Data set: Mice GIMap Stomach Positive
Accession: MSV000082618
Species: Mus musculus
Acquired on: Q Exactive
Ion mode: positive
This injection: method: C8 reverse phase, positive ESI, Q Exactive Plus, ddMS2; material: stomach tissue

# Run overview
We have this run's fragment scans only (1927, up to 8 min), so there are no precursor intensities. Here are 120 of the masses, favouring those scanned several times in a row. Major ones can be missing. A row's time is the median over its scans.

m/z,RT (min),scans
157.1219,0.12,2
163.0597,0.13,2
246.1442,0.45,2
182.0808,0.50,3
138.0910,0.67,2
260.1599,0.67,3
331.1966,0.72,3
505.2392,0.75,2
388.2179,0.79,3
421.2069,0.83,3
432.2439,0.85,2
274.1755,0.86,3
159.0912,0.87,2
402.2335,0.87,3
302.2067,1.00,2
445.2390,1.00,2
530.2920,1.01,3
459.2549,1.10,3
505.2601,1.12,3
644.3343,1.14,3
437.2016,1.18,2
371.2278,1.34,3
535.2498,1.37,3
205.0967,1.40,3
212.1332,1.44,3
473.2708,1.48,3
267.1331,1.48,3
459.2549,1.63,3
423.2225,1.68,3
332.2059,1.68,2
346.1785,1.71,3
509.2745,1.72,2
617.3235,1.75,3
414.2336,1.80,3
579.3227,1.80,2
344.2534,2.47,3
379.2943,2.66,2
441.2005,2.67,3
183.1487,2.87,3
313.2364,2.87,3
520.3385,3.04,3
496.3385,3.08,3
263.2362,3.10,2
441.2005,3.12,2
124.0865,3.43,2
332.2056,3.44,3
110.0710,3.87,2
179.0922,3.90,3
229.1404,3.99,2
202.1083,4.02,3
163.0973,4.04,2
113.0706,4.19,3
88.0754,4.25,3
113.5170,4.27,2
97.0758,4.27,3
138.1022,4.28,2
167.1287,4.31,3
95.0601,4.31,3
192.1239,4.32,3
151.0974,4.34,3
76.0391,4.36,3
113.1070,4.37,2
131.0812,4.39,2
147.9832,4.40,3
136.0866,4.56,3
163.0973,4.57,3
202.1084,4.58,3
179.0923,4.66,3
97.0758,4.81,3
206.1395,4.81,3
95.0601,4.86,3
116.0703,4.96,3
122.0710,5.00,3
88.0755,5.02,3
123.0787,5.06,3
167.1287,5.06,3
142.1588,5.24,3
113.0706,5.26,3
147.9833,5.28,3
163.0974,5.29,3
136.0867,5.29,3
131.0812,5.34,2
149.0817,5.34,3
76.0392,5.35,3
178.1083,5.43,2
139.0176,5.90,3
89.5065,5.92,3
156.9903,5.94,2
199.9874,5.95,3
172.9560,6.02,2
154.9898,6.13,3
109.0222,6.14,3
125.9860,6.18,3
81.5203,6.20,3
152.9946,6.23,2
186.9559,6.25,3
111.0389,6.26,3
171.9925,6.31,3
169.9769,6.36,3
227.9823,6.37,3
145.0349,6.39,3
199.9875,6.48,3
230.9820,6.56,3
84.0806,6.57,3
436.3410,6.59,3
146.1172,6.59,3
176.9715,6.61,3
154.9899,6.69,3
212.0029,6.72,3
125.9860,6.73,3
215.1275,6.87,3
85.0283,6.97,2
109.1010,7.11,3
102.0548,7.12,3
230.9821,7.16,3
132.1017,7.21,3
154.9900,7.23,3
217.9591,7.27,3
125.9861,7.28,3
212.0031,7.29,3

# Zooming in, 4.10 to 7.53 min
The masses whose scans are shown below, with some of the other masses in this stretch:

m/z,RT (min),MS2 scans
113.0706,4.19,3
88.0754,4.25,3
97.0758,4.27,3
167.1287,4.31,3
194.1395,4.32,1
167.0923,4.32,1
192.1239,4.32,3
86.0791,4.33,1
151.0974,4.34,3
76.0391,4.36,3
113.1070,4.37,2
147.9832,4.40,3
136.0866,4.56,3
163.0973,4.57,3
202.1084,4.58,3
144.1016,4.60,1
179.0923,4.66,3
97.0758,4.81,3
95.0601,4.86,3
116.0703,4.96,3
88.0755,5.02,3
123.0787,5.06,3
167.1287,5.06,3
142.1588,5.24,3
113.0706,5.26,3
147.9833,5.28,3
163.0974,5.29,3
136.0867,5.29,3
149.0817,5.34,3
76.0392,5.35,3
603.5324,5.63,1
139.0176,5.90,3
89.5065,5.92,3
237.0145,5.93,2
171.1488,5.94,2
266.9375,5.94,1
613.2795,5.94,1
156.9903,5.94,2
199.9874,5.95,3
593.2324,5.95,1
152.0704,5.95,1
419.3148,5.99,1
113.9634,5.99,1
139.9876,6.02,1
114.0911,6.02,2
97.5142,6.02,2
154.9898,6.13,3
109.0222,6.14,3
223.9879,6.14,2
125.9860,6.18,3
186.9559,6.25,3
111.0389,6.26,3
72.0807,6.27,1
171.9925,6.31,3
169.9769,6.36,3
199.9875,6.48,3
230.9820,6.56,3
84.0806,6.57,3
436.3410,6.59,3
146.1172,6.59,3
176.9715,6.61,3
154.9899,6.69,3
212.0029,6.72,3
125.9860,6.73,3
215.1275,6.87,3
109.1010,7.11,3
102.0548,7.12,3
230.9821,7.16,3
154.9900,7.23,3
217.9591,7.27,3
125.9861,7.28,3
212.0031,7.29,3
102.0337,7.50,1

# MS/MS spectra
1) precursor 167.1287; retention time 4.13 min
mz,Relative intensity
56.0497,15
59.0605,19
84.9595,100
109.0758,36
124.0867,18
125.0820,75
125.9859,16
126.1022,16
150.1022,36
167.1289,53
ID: C8H15N4+; most likely C8H14N4 as [M+H]+. No structure assigned.
Annotated peaks: 56.0497 C3H6N+; 59.0605 C2H7N2+; 109.0758 C6H9N2+ (loss of C2H6N2); 124.0867 C6H10N3+ (loss of C2H5N); 125.0820 C5H9N4+ (loss of C3H6); 126.1022 C6H12N3+ (loss of C2H3N); 150.1022 C8H12N3+ (loss of NH3); 167.1289 C8H15N4+ precursor

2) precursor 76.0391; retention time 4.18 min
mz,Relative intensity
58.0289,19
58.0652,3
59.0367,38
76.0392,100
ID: C2H6NO2+; most likely C2H5NO2 as [M+H]+. No structure assigned.
Structure candidates for C2H5NO2 [M+H]+, most likely first: aci-nitroethane, CC=[N+]([O-])O: 22%; Acetohydroxamic acid, CC(=O)NO: 11%; N-hydroxy-N-methylformamide, CN(O)C=O: 4%; N-methoxymethanimine oxide, C=[N+]([O-])OC: 3%; none of these: 60%
Annotated peaks: 58.0289 C2H4NO+ (loss of H2O); 76.0392 C2H6NO2+ precursor

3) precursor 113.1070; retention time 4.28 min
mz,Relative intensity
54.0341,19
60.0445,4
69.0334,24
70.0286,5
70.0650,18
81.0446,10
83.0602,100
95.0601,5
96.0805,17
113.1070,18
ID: C6H13N2+; most likely C6H12N2 as [M+H]+. No structure assigned.
Annotated peaks: 54.0341 C3H4N+ (loss of C3H9N); 70.0650 C4H8N+ (loss of C2H5N); 83.0602 C4H7N2+ (loss of C2H6); 96.0805 C6H10N+ (loss of NH3); 113.1070 C6H13N2+ precursor

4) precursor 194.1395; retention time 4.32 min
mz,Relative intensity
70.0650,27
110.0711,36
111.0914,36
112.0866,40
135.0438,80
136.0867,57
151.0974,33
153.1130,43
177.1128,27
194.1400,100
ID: Ion formula probably C9H16N5+.
Annotated peaks: 70.0650 C4H8N+; 110.0711 C5H8N3+ (loss of C4H8N2); 111.0914 C6H11N2+ (loss of C3H5N3); 112.0866 C5H10N3+ (loss of C4H6N2); 136.0867 C7H10N3+ (loss of C2H6N2); 151.0974 C7H11N4+ (loss of C2H5N); 153.1130 C7H13N4+ (loss of C2H3N); 194.1400 C9H16N5+ precursor

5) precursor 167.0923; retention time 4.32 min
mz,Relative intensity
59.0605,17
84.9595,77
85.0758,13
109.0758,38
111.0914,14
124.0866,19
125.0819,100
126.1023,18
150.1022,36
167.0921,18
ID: C7H11N4O+; most likely C7H10N4O as [M+H]+. No structure assigned.
Structure candidates for C7H10N4O [M+H]+, most likely first: CC(=O)Nc1nc(C)nc(C)n1 (in silico): 9%; CC(=O)Nc1nnc(C)c(C)n1 (in silico): 5%; N-(4-amino-2-methylpyrimidin-5-yl)acetamide, CC(=O)Nc1cnc(C)nc1N: 4%; none of these: 82%
Annotated peaks: 59.0605 C2H7N2+; 85.0758 C4H9N2+ (loss of C3H2N2O); 109.0758 C6H9N2+ (loss of CH2N2O); 111.0914 C6H11N2+ (loss of CN2O); 124.0866 C6H10N3+ (loss of HNCO); 125.0819 C5H9N4+ (loss of C2H2O); 167.0921 C7H11N4O+ precursor

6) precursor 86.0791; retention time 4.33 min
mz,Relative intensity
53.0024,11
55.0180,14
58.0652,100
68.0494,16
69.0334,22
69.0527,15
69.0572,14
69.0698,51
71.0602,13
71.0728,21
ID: Ion formula C4H9N2+; adduct and structure open. The selected precursor is its M+1 isotope peak.

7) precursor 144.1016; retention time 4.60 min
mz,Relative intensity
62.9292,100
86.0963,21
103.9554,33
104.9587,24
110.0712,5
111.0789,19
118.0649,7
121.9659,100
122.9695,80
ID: Ion formula probably C7H14NO2+. Much of the strong signal is not assigned to this ion.

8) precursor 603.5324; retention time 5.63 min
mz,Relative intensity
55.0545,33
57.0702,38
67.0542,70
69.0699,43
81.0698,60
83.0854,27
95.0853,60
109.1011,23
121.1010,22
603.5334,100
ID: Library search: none. Formula: undetermined. By mass alone: 121.1010 C9H13+, 109.1011 C8H13+, 95.0853 C7H11+, 83.0854 C6H11+, 81.0698 C6H9+, 69.0699 C5H9+, 67.0542 C5H7+, 57.0702 C4H9+, 55.0545 C4H7+.

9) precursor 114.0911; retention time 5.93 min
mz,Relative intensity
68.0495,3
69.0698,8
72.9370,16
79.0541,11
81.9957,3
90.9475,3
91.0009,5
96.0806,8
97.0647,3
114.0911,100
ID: C6H12NO+; most likely C6H11NO as [M+H]+. No structure assigned.
Structure candidates, most likely first: Caprolactam, OC1=NCCCCC1 as [M+H]+: 34%; Aminocaproic acid, NCCCCCC(=O)O as [M+H-H2O]+: 4%; none of these: 62%
Annotated peaks: 68.0495 C4H6N+ (loss of C2H6O); 69.0698 C5H9+ (loss of CH3NO); 79.0541 C6H7+ (loss of H2O + NH3); 96.0806 C6H10N+ (loss of H2O); 97.0647 C6H9O+ (loss of NH3); 114.0911 C6H12NO+ precursor

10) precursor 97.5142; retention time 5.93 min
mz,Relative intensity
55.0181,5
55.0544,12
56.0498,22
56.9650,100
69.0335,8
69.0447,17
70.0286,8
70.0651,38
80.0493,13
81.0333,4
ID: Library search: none. Formula: undetermined.

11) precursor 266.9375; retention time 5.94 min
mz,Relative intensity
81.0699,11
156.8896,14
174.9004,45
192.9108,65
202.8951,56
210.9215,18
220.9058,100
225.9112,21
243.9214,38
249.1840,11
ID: Likely inorganic or metal-containing ion.

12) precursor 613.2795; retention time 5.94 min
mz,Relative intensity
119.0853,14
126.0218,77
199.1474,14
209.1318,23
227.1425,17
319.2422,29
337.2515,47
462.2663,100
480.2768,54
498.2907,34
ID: Ion formula C26H49N2O10S2+; adduct and structure open.
Annotated peaks: 119.0853 C9H11+; 126.0218 C2H8NO3S+; 199.1474 C15H19+; 227.1425 C16H19O+; 319.2422 C24H31+; 498.2907 C23H48NO6S2+

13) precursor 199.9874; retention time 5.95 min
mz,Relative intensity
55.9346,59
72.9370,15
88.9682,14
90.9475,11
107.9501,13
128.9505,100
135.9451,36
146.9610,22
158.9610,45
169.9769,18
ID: Likely inorganic or metal-containing ion.

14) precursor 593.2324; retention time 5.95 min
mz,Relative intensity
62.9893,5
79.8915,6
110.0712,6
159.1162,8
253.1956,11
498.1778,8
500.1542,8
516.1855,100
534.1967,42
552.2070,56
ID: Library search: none. Formula: undetermined. By mass alone: 159.1162 C12H15+, 110.0712 C5H8N3+.

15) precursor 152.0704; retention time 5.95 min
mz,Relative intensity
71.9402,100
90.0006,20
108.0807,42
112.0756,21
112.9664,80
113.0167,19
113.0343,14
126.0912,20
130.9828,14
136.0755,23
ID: Ion formula probably C8H10NO2+. Much of the strong signal is not assigned to this ion.

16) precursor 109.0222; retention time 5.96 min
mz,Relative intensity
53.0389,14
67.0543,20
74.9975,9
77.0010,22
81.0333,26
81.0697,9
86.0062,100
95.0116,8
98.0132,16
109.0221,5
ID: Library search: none. Formula: undetermined.

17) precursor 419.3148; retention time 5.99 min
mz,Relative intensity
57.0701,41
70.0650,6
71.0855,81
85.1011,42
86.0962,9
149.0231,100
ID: C26H43O4+; most likely C26H42O4 as [M+H]+. No structure assigned.
Annotated peaks: 57.0701 C4H9+; 71.0855 C5H11+; 85.1011 C6H13+; 149.0231 C8H5O3+

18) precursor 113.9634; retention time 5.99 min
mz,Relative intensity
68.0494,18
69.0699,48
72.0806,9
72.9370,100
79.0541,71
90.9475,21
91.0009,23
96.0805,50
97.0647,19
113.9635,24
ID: Reads as iron adduct ion (FeC2H4NO+).

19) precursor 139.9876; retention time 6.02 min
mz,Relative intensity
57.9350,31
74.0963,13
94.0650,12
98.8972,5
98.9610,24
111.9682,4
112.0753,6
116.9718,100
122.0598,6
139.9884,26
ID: Likely inorganic or metal-containing ion. A better scan would help confirm this.

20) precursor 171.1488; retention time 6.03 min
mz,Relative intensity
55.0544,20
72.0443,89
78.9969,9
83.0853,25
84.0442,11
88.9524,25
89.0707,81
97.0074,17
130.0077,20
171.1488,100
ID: C9H19N2O+; most likely C9H18N2O as [M+H]+. No structure assigned.
Structure candidates for C9H18N2O [M+H]+, most likely first: 3-Cyclohexyl-1,1-dimethylurea, CN(C)C(=O)NC1CCCCC1: 25%; none of these: 75%
Annotated peaks: 55.0544 C4H7+; 72.0443 C3H6NO+ (loss of C6H13N); 83.0853 C6H11+ (loss of C3H8N2O); 84.0442 C4H6NO+ (loss of C5H13N); 89.0707 C3H9N2O+ (loss of C6H10); 171.1488 C9H19N2O+ precursor

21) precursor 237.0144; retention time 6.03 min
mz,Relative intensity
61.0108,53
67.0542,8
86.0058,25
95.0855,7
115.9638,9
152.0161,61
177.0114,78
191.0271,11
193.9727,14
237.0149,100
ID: [M+H]+ of C10H8N2OS2; best candidate, uncertain: 2-(4,5-dihydro-1,3-thiazol-2-yl)-1,3-benzothiazol-6-ol, Oc1ccc2nc(C3=NCCS3)sc2c1. Class: Benzothiazoles.
Structure candidates for C10H8N2OS2 [M+H]+, most likely first: 2-(4,5-dihydro-1,3-thiazol-2-yl)-1,3-benzothiazol-6-ol, Oc1ccc2nc(C3=NCCS3)sc2c1: 52%; 2-(4,5-dihydro-1,3-thiazol-2-yl)-1,2-benzothiazol-3-one, O=c1c2ccccc2sn1C1=NCCS1: 4%; 2-(4,5-dihydro-1,3-thiazol-2-yl)-1,3-benzothiazol-4-ol, Oc1cccc2sc(C3=NCCS3)nc12: 4%; none of these: 40%
Annotated peaks: 61.0108 C2H5S+; 86.0058 C3H4NS+; 152.0161 C7H6NOS+ (loss of C3H3NS); 177.0114 C8H5N2OS+ (loss of C2H4S); 191.0271 C9H7N2OS+ (loss of CH2S); 237.0149 C10H9N2OS2+ precursor

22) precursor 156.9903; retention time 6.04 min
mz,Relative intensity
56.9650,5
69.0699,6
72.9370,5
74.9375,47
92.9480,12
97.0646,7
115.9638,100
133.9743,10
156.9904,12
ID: Likely inorganic or metal-containing ion.

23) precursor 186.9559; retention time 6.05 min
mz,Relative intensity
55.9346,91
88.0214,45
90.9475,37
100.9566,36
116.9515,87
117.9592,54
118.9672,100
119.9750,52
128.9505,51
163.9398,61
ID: Likely inorganic or metal-containing ion.

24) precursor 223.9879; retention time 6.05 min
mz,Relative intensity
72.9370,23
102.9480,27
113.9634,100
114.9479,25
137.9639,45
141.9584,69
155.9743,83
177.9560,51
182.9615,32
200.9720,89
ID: Likely inorganic or metal-containing ion.

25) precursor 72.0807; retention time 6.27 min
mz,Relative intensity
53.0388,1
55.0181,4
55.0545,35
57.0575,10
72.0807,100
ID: Ion formula C4H10N+; adduct and structure open.
Annotated peaks: 55.0545 C4H7+ (loss of NH3); 72.0807 C4H10N+ precursor

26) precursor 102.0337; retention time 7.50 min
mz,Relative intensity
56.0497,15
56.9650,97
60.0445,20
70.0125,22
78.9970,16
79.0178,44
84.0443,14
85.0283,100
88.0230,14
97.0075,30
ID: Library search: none. Formula: undetermined.

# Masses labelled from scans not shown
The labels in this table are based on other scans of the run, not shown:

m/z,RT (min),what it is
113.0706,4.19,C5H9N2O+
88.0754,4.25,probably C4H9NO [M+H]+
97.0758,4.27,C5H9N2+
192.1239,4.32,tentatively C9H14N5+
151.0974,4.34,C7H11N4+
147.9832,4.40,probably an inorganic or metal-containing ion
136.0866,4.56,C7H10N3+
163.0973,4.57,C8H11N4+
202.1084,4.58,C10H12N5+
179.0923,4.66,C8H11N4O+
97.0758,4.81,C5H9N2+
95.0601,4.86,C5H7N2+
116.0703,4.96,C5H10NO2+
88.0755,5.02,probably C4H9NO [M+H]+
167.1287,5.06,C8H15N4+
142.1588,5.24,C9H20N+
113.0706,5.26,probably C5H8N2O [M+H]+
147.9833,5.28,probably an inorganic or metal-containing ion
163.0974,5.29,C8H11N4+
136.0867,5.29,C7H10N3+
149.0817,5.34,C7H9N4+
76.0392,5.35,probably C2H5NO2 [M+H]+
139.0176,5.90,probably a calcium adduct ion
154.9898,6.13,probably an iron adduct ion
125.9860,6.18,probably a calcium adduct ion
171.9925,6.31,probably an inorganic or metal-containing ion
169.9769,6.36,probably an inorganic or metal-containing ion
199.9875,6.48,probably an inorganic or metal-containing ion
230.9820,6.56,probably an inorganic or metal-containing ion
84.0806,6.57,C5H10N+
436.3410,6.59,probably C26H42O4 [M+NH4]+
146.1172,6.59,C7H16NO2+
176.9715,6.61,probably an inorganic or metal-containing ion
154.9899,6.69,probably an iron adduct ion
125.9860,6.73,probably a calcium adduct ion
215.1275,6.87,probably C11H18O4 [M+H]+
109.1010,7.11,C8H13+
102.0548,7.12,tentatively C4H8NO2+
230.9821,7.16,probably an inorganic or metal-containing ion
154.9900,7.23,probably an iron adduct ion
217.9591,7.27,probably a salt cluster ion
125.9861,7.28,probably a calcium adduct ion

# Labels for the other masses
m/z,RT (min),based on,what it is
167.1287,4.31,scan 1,probably C8H14N4 [M+H]+
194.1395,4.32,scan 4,tentatively C9H16N5+
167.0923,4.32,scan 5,probably C7H10N4O [M+H]+
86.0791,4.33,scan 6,perhaps an isotope peak of C4H9N2+
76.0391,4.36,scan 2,probably C2H5NO2 [M+H]+
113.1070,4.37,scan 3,probably C6H12N2 [M+H]+
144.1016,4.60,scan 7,tentatively C7H14NO2+ (the spectrum may be mixed)
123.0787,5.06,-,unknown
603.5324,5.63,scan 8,unknown
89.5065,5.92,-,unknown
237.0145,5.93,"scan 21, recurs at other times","tentatively 2-(4,5-dihydro-1,3-thiazol-2-yl)-1,3-benzothiazol-6-ol, C10H8N2OS2 [M+H]+ (perhaps background, or a peak's tail)"
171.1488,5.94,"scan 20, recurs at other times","probably C9H18N2O [M+H]+ (perhaps background, or a peak's tail)"
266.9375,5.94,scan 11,probably an inorganic or metal-containing ion
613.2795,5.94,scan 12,C26H49N2O10S2+
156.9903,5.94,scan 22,probably an inorganic or metal-containing ion
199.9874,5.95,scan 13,probably an inorganic or metal-containing ion
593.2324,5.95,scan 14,unknown
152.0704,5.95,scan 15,tentatively C8H10NO2+ (the spectrum may be mixed)
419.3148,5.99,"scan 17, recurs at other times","probably C26H42O4 [M+H]+ (perhaps background, or a peak's tail)"
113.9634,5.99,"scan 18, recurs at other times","probably an iron adduct ion (perhaps background, or a peak's tail)"
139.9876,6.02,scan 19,probably an inorganic or metal-containing ion
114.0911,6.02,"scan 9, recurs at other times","probably C6H11NO [M+H]+ (perhaps background, or a peak's tail)"
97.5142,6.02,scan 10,unknown
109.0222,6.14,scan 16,unknown
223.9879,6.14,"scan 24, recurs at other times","probably an inorganic or metal-containing ion (perhaps background, or a peak's tail)"
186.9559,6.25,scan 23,probably an inorganic or metal-containing ion
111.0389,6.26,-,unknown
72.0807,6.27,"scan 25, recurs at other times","C4H10N+ (perhaps background, or a peak's tail)"
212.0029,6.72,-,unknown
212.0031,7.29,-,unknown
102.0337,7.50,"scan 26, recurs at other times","unknown (perhaps background, or a peak's tail)"